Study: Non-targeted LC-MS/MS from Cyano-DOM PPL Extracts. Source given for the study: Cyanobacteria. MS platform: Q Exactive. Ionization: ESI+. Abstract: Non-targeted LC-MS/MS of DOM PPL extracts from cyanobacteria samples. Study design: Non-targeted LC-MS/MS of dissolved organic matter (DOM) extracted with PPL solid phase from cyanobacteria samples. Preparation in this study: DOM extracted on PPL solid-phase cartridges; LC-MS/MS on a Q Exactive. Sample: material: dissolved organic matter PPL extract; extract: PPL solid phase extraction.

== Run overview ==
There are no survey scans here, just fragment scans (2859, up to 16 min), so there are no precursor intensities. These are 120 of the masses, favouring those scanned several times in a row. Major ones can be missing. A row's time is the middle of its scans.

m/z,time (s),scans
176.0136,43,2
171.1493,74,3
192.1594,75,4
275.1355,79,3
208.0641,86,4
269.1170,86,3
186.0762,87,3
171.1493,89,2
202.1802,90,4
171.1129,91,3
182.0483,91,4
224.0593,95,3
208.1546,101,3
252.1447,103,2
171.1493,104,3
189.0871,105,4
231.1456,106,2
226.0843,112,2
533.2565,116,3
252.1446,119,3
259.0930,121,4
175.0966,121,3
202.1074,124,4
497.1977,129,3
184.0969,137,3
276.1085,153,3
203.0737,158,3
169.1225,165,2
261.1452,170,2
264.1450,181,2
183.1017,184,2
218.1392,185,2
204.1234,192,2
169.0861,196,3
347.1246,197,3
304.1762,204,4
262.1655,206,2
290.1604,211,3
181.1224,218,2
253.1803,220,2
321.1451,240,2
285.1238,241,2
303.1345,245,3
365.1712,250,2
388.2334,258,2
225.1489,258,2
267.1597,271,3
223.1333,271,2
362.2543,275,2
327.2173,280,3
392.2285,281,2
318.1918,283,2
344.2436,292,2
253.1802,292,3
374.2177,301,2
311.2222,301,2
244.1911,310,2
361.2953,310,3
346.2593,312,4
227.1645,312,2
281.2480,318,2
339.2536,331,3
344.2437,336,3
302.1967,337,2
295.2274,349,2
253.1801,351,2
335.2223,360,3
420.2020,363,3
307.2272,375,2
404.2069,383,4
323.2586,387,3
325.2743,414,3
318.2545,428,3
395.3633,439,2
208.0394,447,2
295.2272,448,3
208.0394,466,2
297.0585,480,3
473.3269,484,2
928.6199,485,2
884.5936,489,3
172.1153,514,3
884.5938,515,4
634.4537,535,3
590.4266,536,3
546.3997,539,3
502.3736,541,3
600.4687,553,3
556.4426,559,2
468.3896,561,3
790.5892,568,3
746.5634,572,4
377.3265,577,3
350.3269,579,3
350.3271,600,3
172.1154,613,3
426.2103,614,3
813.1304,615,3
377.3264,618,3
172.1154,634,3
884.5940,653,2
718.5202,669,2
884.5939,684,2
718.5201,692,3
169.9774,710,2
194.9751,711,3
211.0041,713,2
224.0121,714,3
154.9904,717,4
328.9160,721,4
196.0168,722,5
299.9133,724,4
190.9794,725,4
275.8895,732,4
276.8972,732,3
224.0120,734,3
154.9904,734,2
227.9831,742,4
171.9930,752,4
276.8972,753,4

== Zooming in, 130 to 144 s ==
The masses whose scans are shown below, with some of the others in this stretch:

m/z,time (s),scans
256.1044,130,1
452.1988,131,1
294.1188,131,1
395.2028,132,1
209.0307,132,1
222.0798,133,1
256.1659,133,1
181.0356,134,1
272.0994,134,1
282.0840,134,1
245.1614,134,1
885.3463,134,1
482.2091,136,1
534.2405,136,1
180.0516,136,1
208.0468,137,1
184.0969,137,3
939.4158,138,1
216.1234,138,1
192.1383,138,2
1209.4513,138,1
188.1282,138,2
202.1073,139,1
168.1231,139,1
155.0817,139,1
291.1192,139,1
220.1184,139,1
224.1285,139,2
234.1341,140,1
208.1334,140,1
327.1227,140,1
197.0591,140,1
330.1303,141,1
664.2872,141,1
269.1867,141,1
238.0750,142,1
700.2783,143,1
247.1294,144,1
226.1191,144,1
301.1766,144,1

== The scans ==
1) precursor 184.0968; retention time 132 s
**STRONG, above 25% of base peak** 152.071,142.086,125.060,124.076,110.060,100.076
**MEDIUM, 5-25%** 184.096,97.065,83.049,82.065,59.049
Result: Composition C9H14NO3+; not identified further. Estimated probability 0.99.
Peaks:
  59.049 C3H7O+
  82.065 C5H8N+
  83.049 C5H7O+
  97.065 C6H9O+ (loss of C3H5NO2)
  100.076 C5H10NO+ (loss of C4H4O2)
  110.060 C6H8NO+ (loss of C3H6O2)
  124.076 C7H10NO+ (loss of C2H4O2)
  125.060 C7H9O2+ (loss of C2H5NO)
  142.086 C7H12NO2+ (loss of C2H2O)
  152.071 C8H10NO2+ (loss of CH4O)
  184.096 precursor

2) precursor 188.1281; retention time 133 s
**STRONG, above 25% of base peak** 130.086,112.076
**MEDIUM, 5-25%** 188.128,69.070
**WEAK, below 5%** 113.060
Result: C9H18NO3+; most likely C9H17NO3 as [M+H]+. No structure assigned. Estimated probability 0.95. Likely class: Carboxylic acids and derivatives.
Peaks:
  69.070 C5H9+
  112.076 C6H10NO+ (loss of C3H8O2)
  113.060 C6H9O2+ (loss of C3H9NO)
  130.086 C6H12NO2+ (loss of C3H6O)
  188.128 precursor
Structure candidates for C9H17NO3 [M+H]+, most likely first:
  0.46 CC(=O)CC(C)NCCCC(=O)O
  0.13 CC(=O)CC(C)NC(C)(C)C(=O)O
  0.41 not listed

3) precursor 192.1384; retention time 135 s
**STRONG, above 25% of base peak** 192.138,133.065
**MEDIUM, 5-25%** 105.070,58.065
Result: Composition C12H18NO+; not identified further. Estimated probability 0.91.
Peaks:
  58.065 C3H8N+
  105.070 C8H9+ (loss of C4H9NO)
  133.065 C9H9O+ (loss of C3H9N)
  192.138 precursor

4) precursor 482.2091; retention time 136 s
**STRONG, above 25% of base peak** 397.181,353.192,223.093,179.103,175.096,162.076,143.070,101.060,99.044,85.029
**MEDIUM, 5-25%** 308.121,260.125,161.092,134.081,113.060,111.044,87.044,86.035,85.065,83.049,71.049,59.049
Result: Small ions: 161.092 C6H13N2O3+, 134.081 C5H12NO3+, 111.044 C6H7O2+, 101.060 C5H9O2+, 99.044 C5H7O2+, 87.044 C4H7O2+, 85.029 C4H5O2+, 83.049 C5H7O+, 59.049 C3H7O+.

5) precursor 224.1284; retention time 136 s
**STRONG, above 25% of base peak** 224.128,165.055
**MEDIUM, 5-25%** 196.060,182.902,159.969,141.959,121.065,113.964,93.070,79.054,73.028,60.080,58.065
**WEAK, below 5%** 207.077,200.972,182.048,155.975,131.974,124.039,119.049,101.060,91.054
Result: Composition C12H18NO3+; not identified further. Estimated probability 1.00.
Peaks:
  58.065 C3H8N+
  60.080 C3H10N+
  73.028 C3H5O2+
  79.054 C6H7+
  91.054 C7H7+
  93.070 C7H9+
  101.060 C5H9O2+
  119.049 C8H7O+
  121.065 C8H9O+
  124.039 C6H6NO2+
  165.055 C9H9O3+ (loss of C3H9N)
  224.128 precursor

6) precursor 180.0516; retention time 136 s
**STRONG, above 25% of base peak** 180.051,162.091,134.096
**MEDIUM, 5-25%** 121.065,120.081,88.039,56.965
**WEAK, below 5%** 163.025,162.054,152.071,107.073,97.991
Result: Tentative composition C6H6N5O2+. Possibly formed in the source.

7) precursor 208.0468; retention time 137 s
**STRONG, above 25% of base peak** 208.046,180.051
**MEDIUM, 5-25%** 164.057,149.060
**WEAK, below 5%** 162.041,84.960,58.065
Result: Tentatively Pterin-6-carboxylic acid, N=c1nc(O)c2nc(C(=O)O)cnc2[nH]1 (C7H5N5O3, [M+H]+). Estimated probability 0.57. Likely class: Pteridines and derivatives.
Peaks:
  162.041 C6H4N5O+ (loss of CH2O2)
  164.057 C6H6N5O+ (loss of CO2)
  180.051 C6H6N5O2+ (loss of CO)
  208.046 precursor
Structure candidates for C7H5N5O3 [M+H]+, most likely first:
  0.57 Pterin-6-carboxylic acid, N=c1nc(O)c2nc(C(=O)O)cnc2[nH]1
  0.25 2-amino-4-hydroxypteridine-7-carboxylic acid, Nc1nc(O)c2ncc(C(=O)O)nc2n1
  0.18 not listed

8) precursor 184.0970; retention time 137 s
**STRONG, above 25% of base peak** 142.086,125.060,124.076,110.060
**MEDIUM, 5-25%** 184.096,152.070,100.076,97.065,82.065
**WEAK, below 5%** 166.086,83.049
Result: Composition C9H14NO3+; not identified further. Possibly formed in the source. Estimated probability 0.99.
Peaks:
  82.065 C5H8N+
  83.049 C5H7O+
  97.065 C6H9O+ (loss of C3H5NO2)
  100.076 C5H10NO+ (loss of C4H4O2)
  110.060 C6H8NO+ (loss of C3H6O2)
  124.076 C7H10NO+ (loss of C2H4O2)
  125.060 C7H9O2+ (loss of C2H5NO)
  142.086 C7H12NO2+ (loss of C2H2O)
  152.070 C8H10NO2+ (loss of CH4O)
  166.086 C9H12NO2+ (loss of H2O)
  184.096 precursor

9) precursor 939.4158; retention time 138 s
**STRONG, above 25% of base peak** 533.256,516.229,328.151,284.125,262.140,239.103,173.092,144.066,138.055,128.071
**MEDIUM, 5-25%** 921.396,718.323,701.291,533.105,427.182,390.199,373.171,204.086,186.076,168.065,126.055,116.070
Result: (NAG)(NAM)-AqmA, CC(=O)NC1C(OC2C(CO)OC(O)C(NC(C)=O)C2OC(C)C(=O)NC(C)C(=O)NC(CCC(=O)NC(CCCC(N)C(=O)O)C(=O)NC(C)C(=O)O)C(N)=O)OC(CO)C(O)C1O or a close isomer (C37H62N8O20, [M+H]+). Estimated probability 0.93. Likely class: Carboxylic acids and derivatives.
Peaks:
  116.070 C5H10NO2+
  126.055 C6H8NO2+
  128.071 C6H10NO2+
  138.055 C7H8NO2+
  144.066 C6H10NO3+
  168.065 C8H10NO3+
  173.092 C7H13N2O3+
  186.076 C8H12NO4+
  204.086 C8H14NO5+
  239.103 C11H15N2O4+
Structure candidates for C37H62N8O20 [M+H]+, most likely first:
  0.11 (NAG)(NAM)-AqmA, CC(=O)NC1C(OC2C(CO)OC(O)C(NC(C)=O)C2OC(C)C(=O)NC(C)C(=O)NC(CCC(=O)NC(CCCC(N)C(=O)O)C(=O)NC(C)C(=O)O)C(N)=O)OC(CO)C(O)C1O
  0.89 not listed

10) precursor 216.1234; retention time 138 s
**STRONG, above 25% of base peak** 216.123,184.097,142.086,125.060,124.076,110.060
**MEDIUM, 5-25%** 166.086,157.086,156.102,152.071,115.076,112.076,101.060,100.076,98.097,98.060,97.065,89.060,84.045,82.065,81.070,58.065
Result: Composition C10H18NO4+; not identified further. Estimated probability 1.00.
Peaks:
  58.065 C3H8N+
  81.070 C6H9+
  82.065 C5H8N+
  84.045 C4H6NO+
  89.060 C4H9O2+
  97.065 C6H9O+
  98.060 C5H8NO+
  98.097 C6H12N+
  100.076 C5H10NO+
  101.060 C5H9O2+
  110.060 C6H8NO+
  112.076 C6H10NO+
  115.076 C6H11O2+
  124.076 C7H10NO+ (loss of C3H8O3)
  125.060 C7H9O2+ (loss of C3H9NO2)
  142.086 C7H12NO2+ (loss of C3H6O2)
  152.071 C8H10NO2+
  156.102 C8H14NO2+ (loss of C2H4O2)
  157.086 C8H13O3+ (loss of C2H5NO)
  166.086 C9H12NO2+
  184.097 C9H14NO3+ (loss of CH4O)
  216.123 precursor
Structure candidates for C10H19NO5 [M+H-H2O]+, most likely first:
  0.15 N-(4-hydroxy-5,6-dimethoxy-2-methyloxan-3-yl)acetamide, COC1OC(C)C(NC(C)=O)C(O)C1OC
  0.05 COC1C(O)OC(C)C(NC(C)=O)C1OC (in silico)
  0.80 not listed

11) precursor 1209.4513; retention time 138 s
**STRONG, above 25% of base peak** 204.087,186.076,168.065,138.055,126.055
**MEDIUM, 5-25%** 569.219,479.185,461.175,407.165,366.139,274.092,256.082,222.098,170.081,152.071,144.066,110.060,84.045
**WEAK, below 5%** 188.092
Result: Small ions: 144.066 C6H10NO3+, 110.060 C6H8NO+, 84.045 C4H6NO+. Possible markers: 84.045 (glutamate or glutamine fragment).

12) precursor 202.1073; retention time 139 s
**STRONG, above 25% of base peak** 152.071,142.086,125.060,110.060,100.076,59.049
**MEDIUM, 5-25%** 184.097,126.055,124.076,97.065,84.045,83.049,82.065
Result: Composition C9H16NO4+; not identified further. Estimated probability 0.93.
Peaks:
  59.049 C3H7O+
  82.065 C5H8N+
  83.049 C5H7O+
  84.045 C4H6NO+
  97.065 C6H9O+
  100.076 C5H10NO+
  110.060 C6H8NO+ (loss of C3H8O3)
  124.076 C7H10NO+ (loss of C2H6O3)
  125.060 C7H9O2+ (loss of C2H7NO2)
  126.055 C6H8NO2+ (loss of C3H8O2)
  142.086 C7H12NO2+ (loss of C2H4O2)
  152.071 C8H10NO2+
  184.097 C9H14NO3+ (loss of H2O)

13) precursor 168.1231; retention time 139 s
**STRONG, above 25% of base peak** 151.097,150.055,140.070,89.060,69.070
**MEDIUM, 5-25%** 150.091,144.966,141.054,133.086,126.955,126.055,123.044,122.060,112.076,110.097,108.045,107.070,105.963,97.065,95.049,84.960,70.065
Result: C6H18NO4+; most likely C6H14O4 as [M+NH4]+. No structure assigned. Estimated probability 0.99.
Peaks:
  69.070 C5H9+
  89.060 C4H9O2+
  97.065 C6H9O+
  107.070 C4H11O3+ (loss of C2H7NO)
  133.086 C6H13O3+ (loss of H2O + NH3)
  151.097 C6H15O4+ (loss of NH3)
Structure candidates for C6H14O4 [M+NH4]+, most likely first:
  0.30 Triethylene glycol, OCCOCCOCCO
  0.70 not listed

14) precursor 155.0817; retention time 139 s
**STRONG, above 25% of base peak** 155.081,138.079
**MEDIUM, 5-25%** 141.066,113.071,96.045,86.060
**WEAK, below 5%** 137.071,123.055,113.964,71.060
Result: C7H11N2O2+; most likely C7H10N2O2 as [M+H]+. No structure assigned. Estimated probability 0.91.
Peaks:
  71.060 C3H7N2+ (loss of C4H4O2)
  86.060 C4H8NO+ (loss of C3H3NO)
  96.045 C5H6NO+ (loss of C2H5NO)
  113.071 C5H9N2O+ (loss of C2H2O)
  123.055 C6H7N2O+ (loss of CH4O)
  137.071 C7H9N2O+ (loss of H2O)
  138.079 C7H10N2O+•
  141.066 C6H9N2O2+ (loss of CH2)
  155.081 precursor

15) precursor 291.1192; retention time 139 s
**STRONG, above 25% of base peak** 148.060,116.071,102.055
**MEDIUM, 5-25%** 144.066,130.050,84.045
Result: [M+H]+ of C11H18N2O7; a weak lead is CC(O)C(=O)NC(C)C(=O)NC(CCC(=O)O)C(=O)O or something close to it. Estimated probability 0.69. Likely class: Carboxylic acids and derivatives.
Peaks:
  84.045 C4H6NO+
  102.055 C4H8NO2+
  116.071 C5H10NO2+
  130.050 C5H8NO3+
  144.066 C6H10NO3+
  148.060 C5H10NO4+

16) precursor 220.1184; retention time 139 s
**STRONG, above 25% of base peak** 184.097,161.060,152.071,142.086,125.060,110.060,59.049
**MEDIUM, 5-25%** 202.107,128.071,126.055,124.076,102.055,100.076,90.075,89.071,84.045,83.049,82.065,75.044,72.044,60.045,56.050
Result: C9H18NO5+; most likely C9H17NO5 as [M+H]+. No structure assigned. Estimated probability 0.99. Likely class: Organooxygen compounds.
Peaks:
  56.050 C3H6N+
  59.049 C3H7O+
  60.045 C2H6NO+
  72.044 C3H6NO+
  75.044 C3H7O2+
  82.065 C5H8N+
  83.049 C5H7O+
  84.045 C4H6NO+
  100.076 C5H10NO+
  102.055 C4H8NO2+
  110.060 C6H8NO+
  124.076 C7H10NO+
  125.060 C7H9O2+
  126.055 C6H8NO2+
  128.071 C6H10NO2+ (loss of C3H8O3)
  142.086 C7H12NO2+ (loss of C2H6O3)
  152.071 C8H10NO2+
  184.097 C9H14NO3+ (loss of 2 H2O)
  202.107 C9H16NO4+ (loss of H2O)
Structure candidates for C9H17NO5 [M+H]+, most likely first:
  0.25 N-(2,4-dihydroxy-5-methoxy-6-methyloxan-3-yl)acetamide, COC1C(C)OC(O)C(NC(C)=O)C1O
  0.08 COC1C(O)OC(C)C(NC(C)=O)C1O
  0.67 not listed

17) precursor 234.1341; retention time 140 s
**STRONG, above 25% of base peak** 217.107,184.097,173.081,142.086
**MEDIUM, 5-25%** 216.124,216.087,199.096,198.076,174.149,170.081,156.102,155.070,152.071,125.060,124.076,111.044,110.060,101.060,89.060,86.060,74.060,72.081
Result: Composition C10H20NO5+; not identified further. Estimated probability 1.00.
Peaks:
  72.081 C4H10N+
  74.060 C3H8NO+
  86.060 C4H8NO+
  89.060 C4H9O2+
  101.060 C5H9O2+
  110.060 C6H8NO+
  111.044 C6H7O2+
  124.076 C7H10NO+
  125.060 C7H9O2+
  142.086 C7H12NO2+ (loss of C3H8O3)
  152.071 C8H10NO2+
  155.070 C8H11O3+
  156.102 C8H14NO2+ (loss of C2H6O3)
  170.081 C8H12NO3+
  173.081 C8H13O4+ (loss of C2H7NO)
  184.097 C9H14NO3+
  199.096 C10H15O4+ (loss of H2O + NH3)
  216.124 C10H18NO4+ (loss of H2O)
  217.107 C10H17O5+ (loss of NH3)

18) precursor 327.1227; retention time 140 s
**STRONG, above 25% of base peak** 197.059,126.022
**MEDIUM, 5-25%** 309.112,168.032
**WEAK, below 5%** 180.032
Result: [M+H]+ of C11H22N2O7S, probably CC(C)(CO)C(O)C(=O)NCCC(=O)NCCS(=O)(=O)O. Estimated probability 0.79. Likely class: Carboxylic acids and derivatives.
Peaks:
  126.022 C2H8NO3S+
  168.032 C4H10NO4S+
  180.032 C5H10NO4S+
  197.059 C5H13N2O4S+
  309.112 C11H21N2O6S+ (loss of H2O)
Structure candidates for C11H22N2O7S [M+H]+, most likely first:
  0.79 CC(C)(CO)C(O)C(=O)NCCC(=O)NCCS(=O)(=O)O
  0.21 not listed

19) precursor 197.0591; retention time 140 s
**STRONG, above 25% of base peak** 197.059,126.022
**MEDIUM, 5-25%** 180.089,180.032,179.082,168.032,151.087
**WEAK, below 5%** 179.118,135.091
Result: Tentative composition C5H13N2O4S+. This spectrum alone may not be enough to confirm it. Estimated probability 0.78.
Peaks:
  126.022 C2H8NO3S+ (loss of C3H5NO)
  168.032 C4H10NO4S+ (loss of CH3N)
  197.059 precursor
Structure candidates for C5H12N2O4S [M+H]+, most likely first:
  0.14 2-(3-aminopropanoylamino)ethanesulfonic acid, NCCC(=O)NCCS(=O)(=O)O (in silico)
  0.86 not listed

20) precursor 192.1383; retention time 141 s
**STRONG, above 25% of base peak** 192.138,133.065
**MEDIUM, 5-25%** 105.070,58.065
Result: Composition C12H18NO+; not identified further. Estimated probability 0.91.
Peaks:
  58.065 C3H8N+
  105.070 C8H9+ (loss of C4H9NO)
  133.065 C9H9O+ (loss of C3H9N)
  192.138 precursor

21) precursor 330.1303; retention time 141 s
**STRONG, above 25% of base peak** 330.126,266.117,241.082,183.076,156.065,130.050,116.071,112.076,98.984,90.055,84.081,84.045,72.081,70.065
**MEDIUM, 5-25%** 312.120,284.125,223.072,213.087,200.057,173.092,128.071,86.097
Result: Composition C13H20N3O7+; not identified further. Estimated probability 0.91.
Peaks:
  70.065 C4H8N+
  72.081 C4H10N+
  84.045 C4H6NO+
  84.081 C5H10N+
  86.097 C5H12N+
  90.055 C3H8NO2+
  112.076 C6H10NO+
  116.071 C5H10NO2+
  128.071 C6H10NO2+
  130.050 C5H8NO3+
  156.065 C7H10NO3+
  173.092 C7H13N2O3+
  183.076 C8H11N2O3+
  200.057 C11H8N2O2+•
  213.087 C9H13N2O4+
  223.072 C10H11N2O4+
  241.082 C10H13N2O5+ (loss of C3H7NO2)
  284.125 C12H18N3O5+ (loss of CH2O2)
  312.120 C13H18N3O6+ (loss of H2O)
  330.126 precursor

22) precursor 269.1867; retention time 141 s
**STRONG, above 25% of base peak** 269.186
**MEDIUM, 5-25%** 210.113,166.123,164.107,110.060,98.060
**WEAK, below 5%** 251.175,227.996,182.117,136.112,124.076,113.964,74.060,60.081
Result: Composition C14H25N2O3+; not identified further. Estimated probability 0.94.
Peaks:
  60.081 C3H10N+
  74.060 C3H8NO+
  98.060 C5H8NO+
  110.060 C6H8NO+
  124.076 C7H10NO+
  136.112 C9H14N+
  164.107 C10H14NO+
  166.123 C10H16NO+
  182.117 C10H16NO2+ (loss of C4H9NO)
  210.113 C11H16NO3+ (loss of C3H9N)
  251.175 C14H23N2O2+ (loss of H2O)
  269.186 precursor

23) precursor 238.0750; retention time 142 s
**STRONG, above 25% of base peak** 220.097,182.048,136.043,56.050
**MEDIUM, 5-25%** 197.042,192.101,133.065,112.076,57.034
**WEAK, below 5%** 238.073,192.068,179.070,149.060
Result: Tentatively 4-methylsulfonyl-2-(propanoylamino)butanoic acid, CCC(=O)NC(CCS(C)(=O)=O)C(=O)O (C8H15NO5S, [M+H]+). Estimated probability 0.56. Likely class: Carboxylic acids and derivatives.
Peaks:
  56.050 C3H6N+
  57.034 C3H5O+
  112.076 C6H10NO+
  136.043 C4H10NO2S+
  182.048 C5H12NO4S+ (loss of C3H4O)
  192.068 C7H14NO3S+ (loss of CH2O2)
  238.073 precursor
Structure candidates for C8H15NO5S [M+H]+, most likely first:
  0.56 4-methylsulfonyl-2-(propanoylamino)butanoic acid, CCC(=O)NC(CCS(C)(=O)=O)C(=O)O
  0.44 not listed

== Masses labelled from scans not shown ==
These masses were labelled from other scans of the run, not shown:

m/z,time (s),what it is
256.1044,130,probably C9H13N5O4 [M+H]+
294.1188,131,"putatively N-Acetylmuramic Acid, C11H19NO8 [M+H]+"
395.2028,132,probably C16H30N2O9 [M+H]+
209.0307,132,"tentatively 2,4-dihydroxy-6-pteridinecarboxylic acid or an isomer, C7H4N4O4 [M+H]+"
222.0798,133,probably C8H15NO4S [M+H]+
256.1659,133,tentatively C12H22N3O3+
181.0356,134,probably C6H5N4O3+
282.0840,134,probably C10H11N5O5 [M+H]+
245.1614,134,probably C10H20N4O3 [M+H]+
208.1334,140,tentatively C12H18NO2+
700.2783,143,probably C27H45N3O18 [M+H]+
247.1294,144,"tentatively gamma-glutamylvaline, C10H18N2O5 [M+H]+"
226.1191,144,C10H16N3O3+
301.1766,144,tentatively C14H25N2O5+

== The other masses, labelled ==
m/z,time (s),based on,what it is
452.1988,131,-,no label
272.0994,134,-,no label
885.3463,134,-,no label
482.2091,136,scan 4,no label
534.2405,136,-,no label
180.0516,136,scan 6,tentatively C6H6N5O2+
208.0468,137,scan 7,"tentatively Pterin-6-carboxylic acid, C7H5N5O3 [M+H]+"
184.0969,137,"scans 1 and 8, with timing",probably [M+H-2H2O]+ of the molecule that gives 220.1184 (C9H17NO5)
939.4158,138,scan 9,"(NAG)(NAM)-AqmA or an isomer, C37H62N8O20 [M+H]+"
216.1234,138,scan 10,C10H18NO4+
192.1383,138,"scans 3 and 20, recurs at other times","C12H18NO+ (perhaps background, or a peak's tail)"
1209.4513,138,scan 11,no label
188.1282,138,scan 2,probably C9H17NO3 [M+H]+
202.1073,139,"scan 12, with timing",probably [M+H-H2O]+ of the molecule that gives 220.1184 (C9H17NO5)
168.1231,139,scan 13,probably C6H14O4 [M+NH4]+
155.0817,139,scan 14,probably C7H10N2O2 [M+H]+
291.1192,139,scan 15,"tentatively CC(O)C(=O)NC(C)C(=O)NC(CCC(=O)O)C(=O)O or an isomer, C11H18N2O7 [M+H]+"
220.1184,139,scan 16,probably C9H17NO5 [M+H]+
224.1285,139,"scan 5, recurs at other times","C12H18NO3+ (perhaps background, or a peak's tail)"
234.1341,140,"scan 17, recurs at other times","C10H20NO5+ (perhaps background, or a peak's tail)"
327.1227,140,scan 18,"likely CC(C)(CO)C(O)C(=O)NCCC(=O)NCCS(=O)(=O)O, C11H22N2O7S [M+H]+"
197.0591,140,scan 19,tentatively C5H13N2O4S+
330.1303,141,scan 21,C13H20N3O7+
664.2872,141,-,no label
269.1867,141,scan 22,C14H25N2O3+
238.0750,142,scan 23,"tentatively 4-methylsulfonyl-2-(propanoylamino)butanoic acid, C8H15NO5S [M+H]+"

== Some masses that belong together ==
- At 139 s, 3 masses probably come from one molecule, C9H17NO5: 220.1184 [M+H]+, 202.1073 [M+H-H2O]+ and 184.0969 [M+H-2H2O]+.